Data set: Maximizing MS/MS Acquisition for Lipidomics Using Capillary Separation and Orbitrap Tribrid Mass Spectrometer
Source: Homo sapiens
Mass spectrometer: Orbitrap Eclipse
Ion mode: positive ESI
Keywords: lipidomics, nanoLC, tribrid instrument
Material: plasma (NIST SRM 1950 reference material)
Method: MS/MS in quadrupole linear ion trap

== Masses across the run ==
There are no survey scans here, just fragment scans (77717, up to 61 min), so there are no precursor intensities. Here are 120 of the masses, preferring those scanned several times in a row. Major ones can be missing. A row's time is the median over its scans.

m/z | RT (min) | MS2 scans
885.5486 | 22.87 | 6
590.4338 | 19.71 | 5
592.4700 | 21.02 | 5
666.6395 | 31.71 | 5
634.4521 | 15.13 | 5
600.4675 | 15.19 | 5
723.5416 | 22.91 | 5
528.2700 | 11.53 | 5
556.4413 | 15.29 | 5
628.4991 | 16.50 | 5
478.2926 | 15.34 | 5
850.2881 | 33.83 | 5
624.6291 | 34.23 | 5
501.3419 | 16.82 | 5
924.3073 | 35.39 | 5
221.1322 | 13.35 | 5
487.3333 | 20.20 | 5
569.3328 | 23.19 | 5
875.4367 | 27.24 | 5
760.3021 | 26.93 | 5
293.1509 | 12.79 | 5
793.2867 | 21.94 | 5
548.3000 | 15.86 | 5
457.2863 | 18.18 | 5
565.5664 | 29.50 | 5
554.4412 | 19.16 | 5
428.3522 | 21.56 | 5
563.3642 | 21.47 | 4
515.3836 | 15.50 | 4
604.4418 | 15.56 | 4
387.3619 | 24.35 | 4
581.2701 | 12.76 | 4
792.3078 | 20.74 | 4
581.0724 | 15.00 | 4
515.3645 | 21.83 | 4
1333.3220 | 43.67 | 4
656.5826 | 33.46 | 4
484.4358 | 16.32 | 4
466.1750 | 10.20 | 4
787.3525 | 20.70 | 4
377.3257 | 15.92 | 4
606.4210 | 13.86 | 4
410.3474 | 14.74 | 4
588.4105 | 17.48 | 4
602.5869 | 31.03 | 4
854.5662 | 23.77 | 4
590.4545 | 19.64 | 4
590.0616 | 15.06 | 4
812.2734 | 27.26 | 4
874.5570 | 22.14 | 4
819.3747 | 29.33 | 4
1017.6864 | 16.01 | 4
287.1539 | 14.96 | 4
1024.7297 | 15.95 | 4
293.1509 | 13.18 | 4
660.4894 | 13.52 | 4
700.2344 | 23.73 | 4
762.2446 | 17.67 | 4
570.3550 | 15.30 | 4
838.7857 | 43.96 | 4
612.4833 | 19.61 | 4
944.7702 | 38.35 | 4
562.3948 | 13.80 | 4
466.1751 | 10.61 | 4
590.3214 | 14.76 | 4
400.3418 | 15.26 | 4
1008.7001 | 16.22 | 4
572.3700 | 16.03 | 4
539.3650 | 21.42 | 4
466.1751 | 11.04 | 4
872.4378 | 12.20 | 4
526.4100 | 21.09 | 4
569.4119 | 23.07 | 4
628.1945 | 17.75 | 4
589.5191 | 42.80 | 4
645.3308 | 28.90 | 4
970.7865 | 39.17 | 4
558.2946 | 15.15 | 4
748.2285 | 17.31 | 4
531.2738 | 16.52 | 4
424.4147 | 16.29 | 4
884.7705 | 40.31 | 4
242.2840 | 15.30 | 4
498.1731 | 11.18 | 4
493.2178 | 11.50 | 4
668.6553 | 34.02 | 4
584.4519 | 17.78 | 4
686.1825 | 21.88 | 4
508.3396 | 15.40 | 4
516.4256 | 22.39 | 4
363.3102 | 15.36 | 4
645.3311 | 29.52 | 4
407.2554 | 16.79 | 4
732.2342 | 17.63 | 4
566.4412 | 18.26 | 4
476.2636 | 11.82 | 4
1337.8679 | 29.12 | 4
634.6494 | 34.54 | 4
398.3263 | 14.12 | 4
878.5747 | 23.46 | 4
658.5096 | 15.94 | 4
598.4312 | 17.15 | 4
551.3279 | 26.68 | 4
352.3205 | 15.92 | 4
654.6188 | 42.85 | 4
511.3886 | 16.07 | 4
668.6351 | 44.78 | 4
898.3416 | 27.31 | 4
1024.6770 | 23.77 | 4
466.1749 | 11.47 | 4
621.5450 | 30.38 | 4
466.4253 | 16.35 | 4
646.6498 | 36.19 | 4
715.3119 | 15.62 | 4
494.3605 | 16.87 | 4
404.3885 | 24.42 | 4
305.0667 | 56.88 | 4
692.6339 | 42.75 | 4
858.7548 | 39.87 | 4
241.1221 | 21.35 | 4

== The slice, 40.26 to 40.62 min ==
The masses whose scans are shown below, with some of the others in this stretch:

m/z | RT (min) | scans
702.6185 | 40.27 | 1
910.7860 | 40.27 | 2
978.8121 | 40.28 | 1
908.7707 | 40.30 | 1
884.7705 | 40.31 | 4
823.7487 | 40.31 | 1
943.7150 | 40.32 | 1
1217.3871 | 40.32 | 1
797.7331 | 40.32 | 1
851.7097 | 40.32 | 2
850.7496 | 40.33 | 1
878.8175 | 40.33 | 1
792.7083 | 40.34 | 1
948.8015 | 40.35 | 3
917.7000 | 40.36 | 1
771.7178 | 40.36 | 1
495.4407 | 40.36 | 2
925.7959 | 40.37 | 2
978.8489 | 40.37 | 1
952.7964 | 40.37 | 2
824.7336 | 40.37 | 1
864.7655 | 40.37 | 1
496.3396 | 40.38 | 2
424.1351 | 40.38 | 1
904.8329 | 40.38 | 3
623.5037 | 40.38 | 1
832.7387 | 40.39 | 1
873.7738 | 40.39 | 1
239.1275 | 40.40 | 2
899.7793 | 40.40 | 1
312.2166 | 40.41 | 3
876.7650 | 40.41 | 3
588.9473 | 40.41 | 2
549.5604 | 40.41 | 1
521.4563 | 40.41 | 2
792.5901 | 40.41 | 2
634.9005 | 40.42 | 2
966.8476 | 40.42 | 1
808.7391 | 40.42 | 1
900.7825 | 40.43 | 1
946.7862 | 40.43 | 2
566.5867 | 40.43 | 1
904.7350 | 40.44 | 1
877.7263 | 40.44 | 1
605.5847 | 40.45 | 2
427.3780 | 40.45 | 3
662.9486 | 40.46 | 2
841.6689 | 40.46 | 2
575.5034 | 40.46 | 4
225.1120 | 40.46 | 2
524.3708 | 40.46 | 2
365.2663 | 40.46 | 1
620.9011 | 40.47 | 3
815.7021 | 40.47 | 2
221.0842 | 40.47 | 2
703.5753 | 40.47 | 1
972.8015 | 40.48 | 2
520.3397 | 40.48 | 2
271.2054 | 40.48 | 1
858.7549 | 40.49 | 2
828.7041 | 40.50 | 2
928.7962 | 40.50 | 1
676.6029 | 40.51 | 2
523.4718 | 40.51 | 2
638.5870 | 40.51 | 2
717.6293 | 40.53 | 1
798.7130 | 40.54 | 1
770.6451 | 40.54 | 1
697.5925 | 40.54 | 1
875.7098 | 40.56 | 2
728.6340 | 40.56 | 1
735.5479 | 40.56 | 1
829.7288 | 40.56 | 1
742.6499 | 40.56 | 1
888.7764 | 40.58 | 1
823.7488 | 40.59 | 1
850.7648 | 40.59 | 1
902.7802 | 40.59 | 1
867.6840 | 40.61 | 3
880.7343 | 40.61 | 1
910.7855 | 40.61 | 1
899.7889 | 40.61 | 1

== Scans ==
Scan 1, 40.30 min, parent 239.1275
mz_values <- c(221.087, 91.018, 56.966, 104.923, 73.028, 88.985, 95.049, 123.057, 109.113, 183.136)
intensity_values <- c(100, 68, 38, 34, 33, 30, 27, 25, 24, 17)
No confident formula. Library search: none.

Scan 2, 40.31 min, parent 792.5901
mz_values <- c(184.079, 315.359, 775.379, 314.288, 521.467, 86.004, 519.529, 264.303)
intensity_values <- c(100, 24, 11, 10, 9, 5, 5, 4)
Best ion formula, uncertain: C46H83NO7P+. Much of the strong signal is not assigned to this ion.

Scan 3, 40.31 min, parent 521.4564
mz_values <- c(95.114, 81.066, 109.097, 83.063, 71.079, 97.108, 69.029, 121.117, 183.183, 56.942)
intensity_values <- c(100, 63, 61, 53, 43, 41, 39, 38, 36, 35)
The ion is C33H61O4+. This scan alone may not settle the call.

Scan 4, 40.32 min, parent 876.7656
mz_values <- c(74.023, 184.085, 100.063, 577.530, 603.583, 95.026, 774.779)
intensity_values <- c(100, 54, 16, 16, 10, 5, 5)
Best ion formula, uncertain: C54H102NO7+. This ion alone may not settle the call. Confidence 0.64.
Peak assignments: m/z 74.023 C2H4NO2+

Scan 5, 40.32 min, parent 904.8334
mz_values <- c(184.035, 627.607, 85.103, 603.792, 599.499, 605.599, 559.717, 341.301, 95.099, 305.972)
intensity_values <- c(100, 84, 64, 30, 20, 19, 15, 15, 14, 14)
Best ion formula, uncertain: C57H110NO6+.

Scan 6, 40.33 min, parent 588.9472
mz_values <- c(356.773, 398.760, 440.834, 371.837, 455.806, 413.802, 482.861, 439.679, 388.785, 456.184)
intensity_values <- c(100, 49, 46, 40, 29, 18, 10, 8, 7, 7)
Reads as inorganic or metal-containing ion. Confidence 0.65.

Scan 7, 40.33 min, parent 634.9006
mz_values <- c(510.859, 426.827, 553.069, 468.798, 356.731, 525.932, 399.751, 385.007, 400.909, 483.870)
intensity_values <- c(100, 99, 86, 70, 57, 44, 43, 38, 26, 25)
Reads as inorganic or metal-containing ion. Confidence 0.65.

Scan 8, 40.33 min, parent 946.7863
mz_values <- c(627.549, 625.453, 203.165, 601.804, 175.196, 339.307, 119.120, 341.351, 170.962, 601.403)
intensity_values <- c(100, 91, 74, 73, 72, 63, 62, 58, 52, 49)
The ion is C61H104NO6+. Much of the strong signal is not assigned to this ion.

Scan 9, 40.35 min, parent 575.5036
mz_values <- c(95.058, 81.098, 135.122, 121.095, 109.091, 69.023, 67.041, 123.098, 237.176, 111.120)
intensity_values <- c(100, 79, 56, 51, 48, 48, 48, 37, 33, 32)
The ion is C37H67O4+. This scan alone may not settle the call.

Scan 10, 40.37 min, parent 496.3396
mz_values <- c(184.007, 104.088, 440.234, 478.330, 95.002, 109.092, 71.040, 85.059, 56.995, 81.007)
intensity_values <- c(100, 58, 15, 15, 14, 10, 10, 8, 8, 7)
Best ion formula, uncertain: C24H51NO7P+.

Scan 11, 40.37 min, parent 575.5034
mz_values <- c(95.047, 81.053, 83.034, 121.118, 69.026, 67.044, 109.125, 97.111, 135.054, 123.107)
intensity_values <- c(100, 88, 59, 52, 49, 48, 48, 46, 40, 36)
The ion is C37H67O4+. This scan alone may not settle the call. Much of the strong signal is not assigned to this ion.

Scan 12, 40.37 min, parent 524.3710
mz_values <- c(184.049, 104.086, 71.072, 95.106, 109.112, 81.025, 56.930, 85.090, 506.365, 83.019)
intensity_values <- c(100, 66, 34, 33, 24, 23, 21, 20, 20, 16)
Best ion formula, uncertain: C26H55NO7P+.

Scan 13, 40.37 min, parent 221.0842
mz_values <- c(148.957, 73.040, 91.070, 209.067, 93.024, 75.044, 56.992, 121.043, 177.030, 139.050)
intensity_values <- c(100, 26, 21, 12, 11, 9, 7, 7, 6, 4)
No confident formula. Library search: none.

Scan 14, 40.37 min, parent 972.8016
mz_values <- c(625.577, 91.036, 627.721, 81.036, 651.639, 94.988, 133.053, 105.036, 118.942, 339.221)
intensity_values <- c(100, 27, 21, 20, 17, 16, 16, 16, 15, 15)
Best ion formula, uncertain: C63H106NO6+.

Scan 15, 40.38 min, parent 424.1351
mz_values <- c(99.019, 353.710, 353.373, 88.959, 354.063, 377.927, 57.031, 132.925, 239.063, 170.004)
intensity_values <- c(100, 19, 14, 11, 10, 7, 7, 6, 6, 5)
Tentative formulas, best first: C18H22N3O9+, score 0.14. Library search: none.

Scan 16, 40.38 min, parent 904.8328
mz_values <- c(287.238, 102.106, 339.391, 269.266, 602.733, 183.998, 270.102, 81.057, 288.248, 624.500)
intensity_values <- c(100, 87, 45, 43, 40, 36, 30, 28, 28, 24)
Best ion formula, uncertain: C57H110NO6+. Much of the strong signal is not assigned to this ion.

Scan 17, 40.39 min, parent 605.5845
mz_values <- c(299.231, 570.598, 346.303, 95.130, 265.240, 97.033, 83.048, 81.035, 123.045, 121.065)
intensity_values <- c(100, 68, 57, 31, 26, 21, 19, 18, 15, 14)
No confident formula. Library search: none.

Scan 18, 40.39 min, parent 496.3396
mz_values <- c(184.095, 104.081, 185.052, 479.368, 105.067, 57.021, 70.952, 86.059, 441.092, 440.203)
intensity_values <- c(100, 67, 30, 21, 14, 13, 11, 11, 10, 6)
The ion is C24H51NO7P+. This scan alone may not settle the call.

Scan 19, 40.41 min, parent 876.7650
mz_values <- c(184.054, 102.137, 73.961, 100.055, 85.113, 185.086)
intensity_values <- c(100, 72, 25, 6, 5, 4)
Best ion formula, uncertain: C54H102NO7+. This ion alone may not settle the call. Much of the strong signal is not assigned to this ion.

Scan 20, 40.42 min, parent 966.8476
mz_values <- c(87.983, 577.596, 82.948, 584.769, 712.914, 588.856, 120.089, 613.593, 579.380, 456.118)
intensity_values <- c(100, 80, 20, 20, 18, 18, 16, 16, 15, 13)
Best ion formula, uncertain: C62H112NO6+. Much of the strong signal is not assigned to this ion.

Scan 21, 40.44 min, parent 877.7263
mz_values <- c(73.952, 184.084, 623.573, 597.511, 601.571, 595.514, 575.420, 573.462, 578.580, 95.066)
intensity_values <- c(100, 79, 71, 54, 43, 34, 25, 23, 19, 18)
The ion is C55H98NaO6+. This scan alone may not settle the call.

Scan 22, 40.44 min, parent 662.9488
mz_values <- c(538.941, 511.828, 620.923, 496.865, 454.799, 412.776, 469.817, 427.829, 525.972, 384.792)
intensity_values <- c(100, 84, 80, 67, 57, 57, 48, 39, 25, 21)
Reads as inorganic or metal-containing ion. Confidence 0.65.

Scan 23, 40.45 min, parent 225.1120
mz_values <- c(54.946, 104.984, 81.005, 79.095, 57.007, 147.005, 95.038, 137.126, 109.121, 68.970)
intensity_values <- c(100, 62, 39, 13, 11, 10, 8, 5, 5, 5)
The ion is C12H17O4+. This scan alone may not settle the call.

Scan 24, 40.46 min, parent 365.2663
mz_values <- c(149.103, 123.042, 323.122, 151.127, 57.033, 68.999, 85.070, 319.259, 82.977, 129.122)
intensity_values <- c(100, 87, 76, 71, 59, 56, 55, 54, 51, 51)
Precursor loses CH2O2 to 319.259. No confident formula. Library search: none.

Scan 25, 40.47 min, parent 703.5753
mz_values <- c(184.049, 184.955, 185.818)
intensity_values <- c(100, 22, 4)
Best ion formula, uncertain: C39H80N2O6P+. Confidence 0.71.

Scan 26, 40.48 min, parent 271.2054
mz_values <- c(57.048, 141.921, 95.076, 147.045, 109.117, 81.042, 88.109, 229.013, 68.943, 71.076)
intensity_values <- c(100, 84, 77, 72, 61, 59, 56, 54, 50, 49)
No confident formula. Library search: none.

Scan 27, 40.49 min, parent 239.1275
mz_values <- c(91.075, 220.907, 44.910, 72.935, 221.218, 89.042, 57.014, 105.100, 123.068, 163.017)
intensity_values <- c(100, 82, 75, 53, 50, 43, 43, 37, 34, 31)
No confident formula. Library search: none.

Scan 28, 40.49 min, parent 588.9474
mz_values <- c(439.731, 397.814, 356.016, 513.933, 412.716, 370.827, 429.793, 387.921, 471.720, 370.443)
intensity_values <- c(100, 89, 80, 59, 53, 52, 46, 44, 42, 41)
Reads as inorganic or metal-containing ion. Confidence 0.65.

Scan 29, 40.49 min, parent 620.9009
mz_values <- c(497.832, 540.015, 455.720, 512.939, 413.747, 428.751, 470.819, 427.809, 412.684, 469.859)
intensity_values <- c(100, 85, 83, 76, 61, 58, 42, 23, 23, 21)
Reads as inorganic or metal-containing ion. Confidence 0.65.

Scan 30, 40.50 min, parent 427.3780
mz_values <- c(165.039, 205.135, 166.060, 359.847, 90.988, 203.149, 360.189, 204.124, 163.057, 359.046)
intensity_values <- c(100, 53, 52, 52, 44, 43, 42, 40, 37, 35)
The ion is C26H51O4+. This scan alone may not settle the call. Much of the strong signal is not assigned to this ion.

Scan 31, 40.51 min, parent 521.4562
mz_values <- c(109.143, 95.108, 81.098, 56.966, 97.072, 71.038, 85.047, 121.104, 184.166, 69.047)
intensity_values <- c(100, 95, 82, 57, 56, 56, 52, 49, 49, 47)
The ion is C33H61O4+. This scan alone may not settle the call.

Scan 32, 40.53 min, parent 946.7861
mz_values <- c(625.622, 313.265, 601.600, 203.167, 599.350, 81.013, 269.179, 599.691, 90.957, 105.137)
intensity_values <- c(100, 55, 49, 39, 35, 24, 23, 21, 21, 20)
Best ion formula, uncertain: C61H104NO6+. Much of the strong signal is not assigned to this ion.

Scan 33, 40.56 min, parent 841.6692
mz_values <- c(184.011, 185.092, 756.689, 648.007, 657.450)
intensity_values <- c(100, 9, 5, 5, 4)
Best ion formula, uncertain: C51H94KO6+. This ion alone may not settle the call. Much of the strong signal is not assigned to this ion.

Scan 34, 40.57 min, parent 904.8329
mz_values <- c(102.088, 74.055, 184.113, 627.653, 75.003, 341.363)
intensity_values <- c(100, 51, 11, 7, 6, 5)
Best ion formula, uncertain: C57H110NO6+.

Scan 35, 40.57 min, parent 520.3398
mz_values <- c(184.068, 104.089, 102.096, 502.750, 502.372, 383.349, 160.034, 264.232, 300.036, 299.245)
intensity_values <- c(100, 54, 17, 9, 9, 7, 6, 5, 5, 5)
The ion is C26H51NO7P+. Much of the strong signal is not assigned to this ion.

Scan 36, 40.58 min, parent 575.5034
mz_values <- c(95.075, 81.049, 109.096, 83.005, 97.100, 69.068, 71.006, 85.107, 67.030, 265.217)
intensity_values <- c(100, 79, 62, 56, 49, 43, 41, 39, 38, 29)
The ion is C37H67O4+. This scan alone may not settle the call. Much of the strong signal is not assigned to this ion.

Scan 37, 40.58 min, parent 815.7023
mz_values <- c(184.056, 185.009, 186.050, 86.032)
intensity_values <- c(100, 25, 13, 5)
Best ion formula, uncertain: C47H96N2O6P+. This scan alone may not settle the call. Much of the strong signal is not assigned to this ion.

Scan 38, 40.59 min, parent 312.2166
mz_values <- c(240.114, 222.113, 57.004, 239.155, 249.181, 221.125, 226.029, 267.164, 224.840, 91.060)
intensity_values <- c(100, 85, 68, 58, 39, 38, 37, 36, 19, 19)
Best ion formula, uncertain: C17H30NO4+. This ion alone may not settle the call. Much of the strong signal is not assigned to this ion.

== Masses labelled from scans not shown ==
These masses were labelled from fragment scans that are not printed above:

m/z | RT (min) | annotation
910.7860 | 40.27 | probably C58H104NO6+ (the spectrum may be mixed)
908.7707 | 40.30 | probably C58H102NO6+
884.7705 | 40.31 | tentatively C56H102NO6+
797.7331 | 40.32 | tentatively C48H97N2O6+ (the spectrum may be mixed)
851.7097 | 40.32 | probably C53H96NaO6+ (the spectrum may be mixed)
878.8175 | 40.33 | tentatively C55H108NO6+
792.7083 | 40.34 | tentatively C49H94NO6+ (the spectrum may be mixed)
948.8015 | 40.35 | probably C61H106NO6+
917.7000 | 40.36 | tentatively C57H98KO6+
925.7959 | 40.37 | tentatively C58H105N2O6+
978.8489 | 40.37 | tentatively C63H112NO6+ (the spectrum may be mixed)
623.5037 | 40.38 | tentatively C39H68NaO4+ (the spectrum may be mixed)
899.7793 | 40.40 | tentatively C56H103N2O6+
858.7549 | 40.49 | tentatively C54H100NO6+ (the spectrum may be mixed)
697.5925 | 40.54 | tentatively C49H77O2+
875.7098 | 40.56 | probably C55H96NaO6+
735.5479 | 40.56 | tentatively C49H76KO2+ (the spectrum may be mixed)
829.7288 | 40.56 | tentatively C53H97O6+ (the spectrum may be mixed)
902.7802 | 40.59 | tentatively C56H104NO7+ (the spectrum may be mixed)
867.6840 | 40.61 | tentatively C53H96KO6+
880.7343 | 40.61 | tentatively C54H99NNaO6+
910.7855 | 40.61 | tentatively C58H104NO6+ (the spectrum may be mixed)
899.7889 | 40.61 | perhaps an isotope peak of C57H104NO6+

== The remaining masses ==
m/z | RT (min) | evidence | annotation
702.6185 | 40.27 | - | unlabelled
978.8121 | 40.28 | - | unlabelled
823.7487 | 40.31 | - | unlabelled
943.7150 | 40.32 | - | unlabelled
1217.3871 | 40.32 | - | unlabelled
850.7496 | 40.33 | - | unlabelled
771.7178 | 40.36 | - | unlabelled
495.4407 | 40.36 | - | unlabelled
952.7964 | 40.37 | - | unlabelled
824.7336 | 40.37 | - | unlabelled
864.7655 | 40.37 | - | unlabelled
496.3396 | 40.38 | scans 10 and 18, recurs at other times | tentatively C24H51NO7P+ (perhaps background, or a peak's tail)
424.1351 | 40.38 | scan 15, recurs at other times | unlabelled (perhaps background, or a peak's tail)
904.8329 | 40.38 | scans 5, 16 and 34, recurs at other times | tentatively C57H110NO6+ (perhaps background, or a peak's tail)
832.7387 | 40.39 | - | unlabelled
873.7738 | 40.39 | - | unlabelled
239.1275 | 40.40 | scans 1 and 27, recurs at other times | unlabelled (perhaps background, or a peak's tail)
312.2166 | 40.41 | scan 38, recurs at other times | tentatively C17H30NO4+ (the spectrum may be mixed) (perhaps background, or a peak's tail)
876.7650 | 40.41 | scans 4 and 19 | tentatively C54H102NO7+
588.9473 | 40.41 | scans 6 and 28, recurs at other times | probably an inorganic or metal-containing ion (perhaps background, or a peak's tail)
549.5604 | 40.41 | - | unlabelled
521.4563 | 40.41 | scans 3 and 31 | probably C33H61O4+
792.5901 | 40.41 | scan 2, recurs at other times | tentatively C46H83NO7P+ (the spectrum may be mixed) (perhaps background, or a peak's tail)
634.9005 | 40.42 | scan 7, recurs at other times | probably an inorganic or metal-containing ion (perhaps background, or a peak's tail)
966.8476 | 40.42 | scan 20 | tentatively C62H112NO6+ (the spectrum may be mixed)
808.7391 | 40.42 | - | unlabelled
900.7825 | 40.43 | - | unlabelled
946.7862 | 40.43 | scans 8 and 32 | probably C61H104NO6+ (the spectrum may be mixed)
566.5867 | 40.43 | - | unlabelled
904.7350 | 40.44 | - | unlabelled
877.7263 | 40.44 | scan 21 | probably C55H98NaO6+
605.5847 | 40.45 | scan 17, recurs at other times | unlabelled (perhaps background, or a peak's tail)
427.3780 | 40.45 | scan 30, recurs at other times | probably C26H51O4+ (the spectrum may be mixed) (perhaps background, or a peak's tail)
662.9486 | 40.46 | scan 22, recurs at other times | probably an inorganic or metal-containing ion (perhaps background, or a peak's tail)
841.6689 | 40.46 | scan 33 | tentatively C51H94KO6+ (the spectrum may be mixed)
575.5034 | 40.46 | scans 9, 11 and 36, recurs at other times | probably C37H67O4+ (perhaps background, or a peak's tail)
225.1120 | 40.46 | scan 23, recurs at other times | probably C12H17O4+ (perhaps background, or a peak's tail)
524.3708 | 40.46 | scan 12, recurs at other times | tentatively C26H55NO7P+ (perhaps background, or a peak's tail)
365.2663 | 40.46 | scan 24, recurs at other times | unlabelled (perhaps background, or a peak's tail)
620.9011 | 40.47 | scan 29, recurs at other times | probably an inorganic or metal-containing ion (perhaps background, or a peak's tail)
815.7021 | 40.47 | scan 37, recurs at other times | tentatively C47H96N2O6P+ (the spectrum may be mixed) (perhaps background, or a peak's tail)
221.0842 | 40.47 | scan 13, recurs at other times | unlabelled (perhaps background, or a peak's tail)
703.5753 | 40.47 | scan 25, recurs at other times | tentatively C39H80N2O6P+ (perhaps background, or a peak's tail)
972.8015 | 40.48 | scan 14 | tentatively C63H106NO6+
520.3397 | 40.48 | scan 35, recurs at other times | probably C26H51NO7P+ (the spectrum may be mixed) (perhaps background, or a peak's tail)
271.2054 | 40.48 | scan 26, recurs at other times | unlabelled (perhaps background, or a peak's tail)
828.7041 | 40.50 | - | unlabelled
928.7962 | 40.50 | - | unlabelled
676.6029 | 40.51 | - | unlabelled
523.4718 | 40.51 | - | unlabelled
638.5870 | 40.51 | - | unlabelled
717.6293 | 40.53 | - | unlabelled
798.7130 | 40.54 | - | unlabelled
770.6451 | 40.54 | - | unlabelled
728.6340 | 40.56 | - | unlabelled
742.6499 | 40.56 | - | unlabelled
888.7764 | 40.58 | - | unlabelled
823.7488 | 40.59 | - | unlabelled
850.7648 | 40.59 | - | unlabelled